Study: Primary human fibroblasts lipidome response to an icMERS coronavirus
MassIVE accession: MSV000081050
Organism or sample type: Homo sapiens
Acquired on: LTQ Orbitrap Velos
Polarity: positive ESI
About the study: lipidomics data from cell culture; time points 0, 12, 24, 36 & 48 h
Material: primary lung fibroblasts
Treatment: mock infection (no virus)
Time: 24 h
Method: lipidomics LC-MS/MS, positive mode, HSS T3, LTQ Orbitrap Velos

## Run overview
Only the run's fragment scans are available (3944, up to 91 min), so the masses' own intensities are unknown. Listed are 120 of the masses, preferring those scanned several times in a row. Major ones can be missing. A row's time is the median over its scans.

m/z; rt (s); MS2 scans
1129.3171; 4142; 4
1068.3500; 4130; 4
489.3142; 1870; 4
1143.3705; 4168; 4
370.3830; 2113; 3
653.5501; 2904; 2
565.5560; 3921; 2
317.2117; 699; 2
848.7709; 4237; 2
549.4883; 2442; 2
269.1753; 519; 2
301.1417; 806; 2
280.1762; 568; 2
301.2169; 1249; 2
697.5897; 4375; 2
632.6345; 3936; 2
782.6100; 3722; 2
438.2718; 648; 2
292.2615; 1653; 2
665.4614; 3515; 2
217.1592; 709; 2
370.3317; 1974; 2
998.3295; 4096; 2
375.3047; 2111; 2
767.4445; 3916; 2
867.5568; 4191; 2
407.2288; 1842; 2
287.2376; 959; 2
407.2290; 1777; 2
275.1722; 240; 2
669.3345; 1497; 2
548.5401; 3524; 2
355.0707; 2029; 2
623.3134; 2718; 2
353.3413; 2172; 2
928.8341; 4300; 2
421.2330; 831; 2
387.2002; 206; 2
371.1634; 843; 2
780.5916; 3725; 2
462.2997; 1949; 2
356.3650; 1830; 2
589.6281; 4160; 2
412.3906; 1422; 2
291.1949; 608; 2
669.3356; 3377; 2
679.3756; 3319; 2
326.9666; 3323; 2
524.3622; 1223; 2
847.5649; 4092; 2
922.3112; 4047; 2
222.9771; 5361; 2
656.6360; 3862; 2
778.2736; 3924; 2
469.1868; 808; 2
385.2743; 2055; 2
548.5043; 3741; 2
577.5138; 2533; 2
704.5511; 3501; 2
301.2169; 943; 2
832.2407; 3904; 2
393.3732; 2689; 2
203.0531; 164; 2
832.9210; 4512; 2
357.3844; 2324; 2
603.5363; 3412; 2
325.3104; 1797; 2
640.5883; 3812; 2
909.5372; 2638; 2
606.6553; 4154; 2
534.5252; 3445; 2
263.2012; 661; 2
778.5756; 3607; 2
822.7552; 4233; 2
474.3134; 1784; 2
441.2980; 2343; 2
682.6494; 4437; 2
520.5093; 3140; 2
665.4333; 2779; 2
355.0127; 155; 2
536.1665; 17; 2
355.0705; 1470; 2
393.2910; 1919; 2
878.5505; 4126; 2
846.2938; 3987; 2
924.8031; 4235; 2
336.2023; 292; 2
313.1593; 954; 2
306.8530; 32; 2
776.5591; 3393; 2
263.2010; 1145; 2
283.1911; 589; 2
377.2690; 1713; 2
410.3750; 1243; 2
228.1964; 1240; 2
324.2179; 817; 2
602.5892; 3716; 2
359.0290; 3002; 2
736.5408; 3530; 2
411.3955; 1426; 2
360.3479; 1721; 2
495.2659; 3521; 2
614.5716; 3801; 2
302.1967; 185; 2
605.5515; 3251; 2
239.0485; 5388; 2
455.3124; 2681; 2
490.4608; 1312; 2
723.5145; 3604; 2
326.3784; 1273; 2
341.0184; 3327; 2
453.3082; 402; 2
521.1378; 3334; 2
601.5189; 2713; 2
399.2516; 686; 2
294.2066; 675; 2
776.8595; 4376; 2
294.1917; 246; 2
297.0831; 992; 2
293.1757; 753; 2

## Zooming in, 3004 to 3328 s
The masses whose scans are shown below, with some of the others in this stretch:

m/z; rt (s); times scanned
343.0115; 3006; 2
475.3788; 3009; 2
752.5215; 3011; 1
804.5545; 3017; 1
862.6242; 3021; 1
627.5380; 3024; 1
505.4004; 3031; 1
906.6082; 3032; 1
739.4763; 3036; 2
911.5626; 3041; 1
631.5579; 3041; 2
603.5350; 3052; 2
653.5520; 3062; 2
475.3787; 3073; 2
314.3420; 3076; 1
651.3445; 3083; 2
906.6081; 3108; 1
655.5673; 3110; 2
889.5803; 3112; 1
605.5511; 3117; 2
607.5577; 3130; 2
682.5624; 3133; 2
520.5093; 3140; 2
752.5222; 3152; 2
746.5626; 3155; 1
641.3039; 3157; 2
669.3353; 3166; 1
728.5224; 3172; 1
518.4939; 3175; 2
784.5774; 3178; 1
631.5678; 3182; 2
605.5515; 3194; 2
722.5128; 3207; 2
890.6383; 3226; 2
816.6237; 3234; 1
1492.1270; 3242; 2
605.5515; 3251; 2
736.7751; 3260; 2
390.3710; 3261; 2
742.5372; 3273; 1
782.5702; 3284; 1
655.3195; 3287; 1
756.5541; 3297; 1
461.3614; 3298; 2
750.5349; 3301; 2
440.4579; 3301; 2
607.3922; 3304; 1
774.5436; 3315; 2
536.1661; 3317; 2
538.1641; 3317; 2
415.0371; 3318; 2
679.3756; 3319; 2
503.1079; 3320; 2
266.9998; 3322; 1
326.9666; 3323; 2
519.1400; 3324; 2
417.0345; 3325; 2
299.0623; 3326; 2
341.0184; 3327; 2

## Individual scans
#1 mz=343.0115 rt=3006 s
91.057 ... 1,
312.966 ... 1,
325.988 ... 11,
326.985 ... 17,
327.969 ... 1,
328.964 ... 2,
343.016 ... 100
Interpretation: Likely inorganic or metal-containing ion. Estimated probability 0.80.

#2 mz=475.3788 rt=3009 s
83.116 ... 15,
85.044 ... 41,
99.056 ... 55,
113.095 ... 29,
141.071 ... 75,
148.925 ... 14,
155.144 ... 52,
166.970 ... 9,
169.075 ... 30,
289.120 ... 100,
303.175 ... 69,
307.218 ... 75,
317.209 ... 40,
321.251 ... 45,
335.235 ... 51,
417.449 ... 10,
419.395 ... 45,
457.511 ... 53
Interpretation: The ion is C30H51O4+. A better scan would help confirm this. Much of the strong signal is not assigned to this ion.

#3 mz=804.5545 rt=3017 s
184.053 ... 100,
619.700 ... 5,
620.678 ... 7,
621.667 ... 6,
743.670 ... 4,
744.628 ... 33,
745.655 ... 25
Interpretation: Probably PC 38:7, C46H78NO8P, as [M+H]+. Estimated probability 0.77.

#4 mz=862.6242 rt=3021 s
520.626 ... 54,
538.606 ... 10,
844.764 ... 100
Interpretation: Best ion formula, uncertain: C46H88NO13+. A better scan would help confirm this. Much of the strong signal is not assigned to this ion.

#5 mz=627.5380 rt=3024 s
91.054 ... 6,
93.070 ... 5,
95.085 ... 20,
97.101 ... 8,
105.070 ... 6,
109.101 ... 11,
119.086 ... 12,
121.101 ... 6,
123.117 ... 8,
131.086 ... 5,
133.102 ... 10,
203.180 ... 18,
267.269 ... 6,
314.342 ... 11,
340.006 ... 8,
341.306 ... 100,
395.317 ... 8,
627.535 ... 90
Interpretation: Best ion formula, uncertain: C41H71O4+.
Fragment ions:
  91.054: C7H7+
  93.070: C7H9+
  95.085: C7H11+
  97.101: C7H13+
  105.070: C8H9+
  109.101: C8H13+
  119.086: C9H11+
  121.101: C9H13+
  123.117: C9H15+
  131.086: C10H11+
  133.102: C10H13+
  203.180: C15H23+
  267.269: C18H35O+
  341.306: C21H41O3+
  395.317: C24H43O4+
  627.535: C41H71O4+ precursor

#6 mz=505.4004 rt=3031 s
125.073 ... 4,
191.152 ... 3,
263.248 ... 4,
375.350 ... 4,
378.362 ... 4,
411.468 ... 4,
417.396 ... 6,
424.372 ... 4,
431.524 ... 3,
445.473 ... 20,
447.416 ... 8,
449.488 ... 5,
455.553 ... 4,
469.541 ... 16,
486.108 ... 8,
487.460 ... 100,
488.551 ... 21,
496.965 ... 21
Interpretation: The ion is C30H53N2O4+. A better scan would help confirm this. Much of the strong signal is not assigned to this ion.

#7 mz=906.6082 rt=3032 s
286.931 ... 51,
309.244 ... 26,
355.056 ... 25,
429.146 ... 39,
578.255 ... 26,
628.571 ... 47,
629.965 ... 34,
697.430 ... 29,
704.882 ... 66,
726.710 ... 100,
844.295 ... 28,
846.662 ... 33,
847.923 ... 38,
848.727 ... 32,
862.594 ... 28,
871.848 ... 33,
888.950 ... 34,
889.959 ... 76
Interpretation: Best ion formula, uncertain: C47H89NO13P+. A better scan would help confirm this. Much of the strong signal is not assigned to this ion.

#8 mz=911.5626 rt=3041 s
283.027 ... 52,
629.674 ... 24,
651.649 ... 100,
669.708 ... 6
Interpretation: Best ion formula, uncertain: C47H85NaO13P+. A better scan would help confirm this.

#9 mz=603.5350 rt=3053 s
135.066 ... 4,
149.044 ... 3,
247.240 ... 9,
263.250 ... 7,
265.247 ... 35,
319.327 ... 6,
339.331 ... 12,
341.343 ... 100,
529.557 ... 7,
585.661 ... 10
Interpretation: Best ion formula, uncertain: C39H71O4+. Estimated probability 0.76.
Fragment ions:
  341.343: C22H45O2+

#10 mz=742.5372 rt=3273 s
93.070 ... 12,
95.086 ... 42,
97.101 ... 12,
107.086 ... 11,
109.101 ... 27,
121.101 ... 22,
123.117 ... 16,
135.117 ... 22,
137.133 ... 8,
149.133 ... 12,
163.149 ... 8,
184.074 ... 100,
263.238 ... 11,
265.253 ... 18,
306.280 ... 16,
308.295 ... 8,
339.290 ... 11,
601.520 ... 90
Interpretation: The ion is C41H77NO8P+. Estimated probability 1.00. Likely class: Glycerophospholipids.
Fragment ions:
  93.070: C7H9+
  95.086: C7H11+
  97.101: C7H13+
  107.086: C8H11+
  109.101: C8H13+
  121.101: C9H13+
  123.117: C9H15+
  135.117: C10H15+
  137.133: C10H17+
  149.133: C11H17+
  163.149: C12H19+
  184.074: C5H15NO4P+
  263.238: C18H31O+
  265.253: C18H33O+
  306.280: C20H36NO+
  308.295: C20H38NO+
  339.290: C21H39O3+
  601.520: C39H69O4+ loss of C2H8NO4P

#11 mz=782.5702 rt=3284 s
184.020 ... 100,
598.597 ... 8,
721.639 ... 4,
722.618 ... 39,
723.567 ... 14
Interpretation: The ion is C44H81NO8P+.

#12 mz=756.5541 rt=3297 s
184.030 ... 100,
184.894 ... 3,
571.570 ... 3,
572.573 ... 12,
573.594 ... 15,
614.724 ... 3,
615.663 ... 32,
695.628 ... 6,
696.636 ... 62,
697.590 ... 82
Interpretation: Best ion formula, uncertain: C42H79NO8P+.

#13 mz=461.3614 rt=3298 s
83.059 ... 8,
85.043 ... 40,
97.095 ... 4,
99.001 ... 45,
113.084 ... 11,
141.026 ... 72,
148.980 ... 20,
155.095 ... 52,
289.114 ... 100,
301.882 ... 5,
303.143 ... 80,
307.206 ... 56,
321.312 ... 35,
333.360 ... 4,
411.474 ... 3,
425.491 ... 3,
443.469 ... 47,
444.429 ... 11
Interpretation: The ion is C29H49O4+. A better scan would help confirm this. Much of the strong signal is not assigned to this ion.

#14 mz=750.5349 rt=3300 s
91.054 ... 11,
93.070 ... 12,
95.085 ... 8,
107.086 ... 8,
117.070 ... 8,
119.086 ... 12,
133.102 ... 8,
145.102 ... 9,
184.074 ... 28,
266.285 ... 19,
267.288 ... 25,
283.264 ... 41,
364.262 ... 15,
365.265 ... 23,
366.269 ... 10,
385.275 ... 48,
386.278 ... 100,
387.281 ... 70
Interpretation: By mass alone: 145.102 C11H13+, 133.102 C10H13+, 119.086 C9H11+, 117.070 C9H9+, 107.086 C8H11+, 95.085 C7H11+, 93.070 C7H9+, 91.054 C7H7+.

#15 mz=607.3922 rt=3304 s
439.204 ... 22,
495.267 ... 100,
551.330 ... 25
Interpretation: Likely formula C38H55O4P ([M+H]+, ion C38H56O4P+). Estimated probability 0.88. Likely class: Organic phosphoric acids and derivatives.
Fragment ions:
  439.204: C26H32O4P+ loss of C12H24
  495.267: C30H40O4P+ loss of C8H16
  551.330: C34H48O4P+ loss of C4H8
Ranked candidates for C38H55O4P [M+H]+:
  CC(C)(C)c1ccc(OP(=O)(Oc2ccc(C(C)(C)C)cc2C(C)(C)C)Oc2ccc(C(C)(C)C)cc2C(C)(C)C)cc1 (in silico): 0.16
  (2-tert-butylphenyl) bis(2,4-ditert-butylphenyl) phosphate, CC(C)(C)c1ccc(OP(=O)(Oc2ccccc2C(C)(C)C)Oc2ccc(C(C)(C)C)cc2C(C)(C)C)c(C(C)(C)C)c1: 0.04
  other: 0.80

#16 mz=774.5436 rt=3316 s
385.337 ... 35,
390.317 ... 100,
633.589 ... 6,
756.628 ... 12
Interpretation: The ion is C45H77NO7P+. Estimated probability 0.98. Likely class: Glycerophospholipids. A better scan would help confirm this.
Fragment ions:
  390.317: C28H40N+

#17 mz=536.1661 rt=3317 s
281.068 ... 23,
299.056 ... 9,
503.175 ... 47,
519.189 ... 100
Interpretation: Likely siloxane background ion. A better scan would help confirm this. Estimated probability 0.93.

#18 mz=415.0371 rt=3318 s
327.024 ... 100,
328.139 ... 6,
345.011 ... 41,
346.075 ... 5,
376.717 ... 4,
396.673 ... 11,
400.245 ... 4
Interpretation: Likely inorganic or metal-containing ion. A better scan would help confirm this. Estimated probability 0.78.

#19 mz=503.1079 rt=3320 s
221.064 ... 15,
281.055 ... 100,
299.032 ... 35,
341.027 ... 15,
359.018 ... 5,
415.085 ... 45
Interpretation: Likely siloxane background ion. A better scan would help confirm this. Estimated probability 0.93.

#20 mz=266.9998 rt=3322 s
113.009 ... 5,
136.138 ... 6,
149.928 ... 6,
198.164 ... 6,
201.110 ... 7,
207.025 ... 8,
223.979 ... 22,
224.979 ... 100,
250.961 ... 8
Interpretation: Likely inorganic or metal-containing ion. Estimated probability 0.65.

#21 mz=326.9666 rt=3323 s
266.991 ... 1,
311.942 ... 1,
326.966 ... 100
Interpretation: Likely inorganic or metal-containing ion. A better scan would help confirm this. Estimated probability 0.75.

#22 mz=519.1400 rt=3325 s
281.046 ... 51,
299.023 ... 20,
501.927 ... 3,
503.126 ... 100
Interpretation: Likely siloxane background ion. A better scan would help confirm this. Estimated probability 0.93.

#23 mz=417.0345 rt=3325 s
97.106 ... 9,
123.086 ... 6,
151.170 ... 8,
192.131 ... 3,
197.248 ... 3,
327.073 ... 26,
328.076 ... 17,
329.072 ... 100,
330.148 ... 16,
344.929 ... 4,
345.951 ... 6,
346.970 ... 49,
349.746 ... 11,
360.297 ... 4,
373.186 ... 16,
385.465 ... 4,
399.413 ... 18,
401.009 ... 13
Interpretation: Likely inorganic or metal-containing ion. A better scan would help confirm this. Estimated probability 0.78.

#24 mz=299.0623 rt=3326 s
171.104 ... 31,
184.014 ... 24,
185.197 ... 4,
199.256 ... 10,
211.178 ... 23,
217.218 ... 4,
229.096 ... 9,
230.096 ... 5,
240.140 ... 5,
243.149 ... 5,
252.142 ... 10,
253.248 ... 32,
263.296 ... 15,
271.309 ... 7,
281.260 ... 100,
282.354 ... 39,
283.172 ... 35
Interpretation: Best ion formula, uncertain: C12H16N2O3PS+. A better scan would help confirm this. Much of the strong signal is not assigned to this ion.

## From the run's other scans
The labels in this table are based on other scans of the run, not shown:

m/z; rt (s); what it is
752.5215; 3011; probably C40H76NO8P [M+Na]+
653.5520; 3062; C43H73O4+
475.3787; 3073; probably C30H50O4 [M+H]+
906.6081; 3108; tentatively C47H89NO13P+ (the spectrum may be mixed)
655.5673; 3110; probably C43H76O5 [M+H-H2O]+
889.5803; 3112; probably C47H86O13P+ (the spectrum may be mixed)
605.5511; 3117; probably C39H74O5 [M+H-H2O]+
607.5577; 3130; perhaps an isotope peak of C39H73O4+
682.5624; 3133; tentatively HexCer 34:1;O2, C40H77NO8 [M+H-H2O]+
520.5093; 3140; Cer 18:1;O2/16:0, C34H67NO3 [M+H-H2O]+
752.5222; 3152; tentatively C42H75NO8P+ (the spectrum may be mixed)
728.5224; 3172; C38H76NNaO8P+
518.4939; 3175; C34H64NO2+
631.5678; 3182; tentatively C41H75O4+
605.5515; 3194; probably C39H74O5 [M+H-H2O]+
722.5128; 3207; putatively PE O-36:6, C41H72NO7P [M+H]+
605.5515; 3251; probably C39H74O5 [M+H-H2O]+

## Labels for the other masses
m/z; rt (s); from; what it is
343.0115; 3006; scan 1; probably an inorganic or metal-containing ion
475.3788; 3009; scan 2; probably C30H51O4+ (the spectrum may be mixed)
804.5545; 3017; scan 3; likely PC 38:7, C46H78NO8P [M+H]+
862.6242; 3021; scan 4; tentatively C46H88NO13+ (the spectrum may be mixed)
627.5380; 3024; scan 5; tentatively C41H71O4+
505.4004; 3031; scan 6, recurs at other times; probably C30H53N2O4+ (the spectrum may be mixed) (perhaps background, or a peak's tail)
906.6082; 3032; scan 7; tentatively C47H89NO13P+ (the spectrum may be mixed)
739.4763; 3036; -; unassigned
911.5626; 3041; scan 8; tentatively C47H85NaO13P+
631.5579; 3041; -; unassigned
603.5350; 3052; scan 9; tentatively C39H71O4+
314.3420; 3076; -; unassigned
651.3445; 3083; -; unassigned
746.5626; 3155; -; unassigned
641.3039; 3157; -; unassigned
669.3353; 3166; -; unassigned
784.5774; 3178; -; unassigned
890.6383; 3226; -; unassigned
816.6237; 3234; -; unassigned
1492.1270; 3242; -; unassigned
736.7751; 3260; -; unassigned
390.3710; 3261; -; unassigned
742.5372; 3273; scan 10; C41H77NO8P+
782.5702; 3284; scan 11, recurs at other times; probably C44H81NO8P+ (perhaps background, or a peak's tail)
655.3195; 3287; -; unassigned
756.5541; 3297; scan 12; tentatively C42H79NO8P+
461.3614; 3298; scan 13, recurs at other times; probably C29H49O4+ (the spectrum may be mixed) (perhaps background, or a peak's tail)
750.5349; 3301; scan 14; unassigned
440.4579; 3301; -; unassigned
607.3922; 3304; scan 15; probably C38H55O4P [M+H]+
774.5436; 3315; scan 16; probably C45H77NO7P+
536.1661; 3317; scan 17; probably a siloxane background ion
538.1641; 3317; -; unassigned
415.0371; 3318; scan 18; probably an inorganic or metal-containing ion
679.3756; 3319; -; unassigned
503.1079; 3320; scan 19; probably a siloxane background ion
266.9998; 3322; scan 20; probably an inorganic or metal-containing ion
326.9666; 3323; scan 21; probably an inorganic or metal-containing ion
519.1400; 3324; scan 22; probably a siloxane background ion
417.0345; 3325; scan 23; probably an inorganic or metal-containing ion
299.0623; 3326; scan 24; tentatively C12H16N2O3PS+ (the spectrum may be mixed)
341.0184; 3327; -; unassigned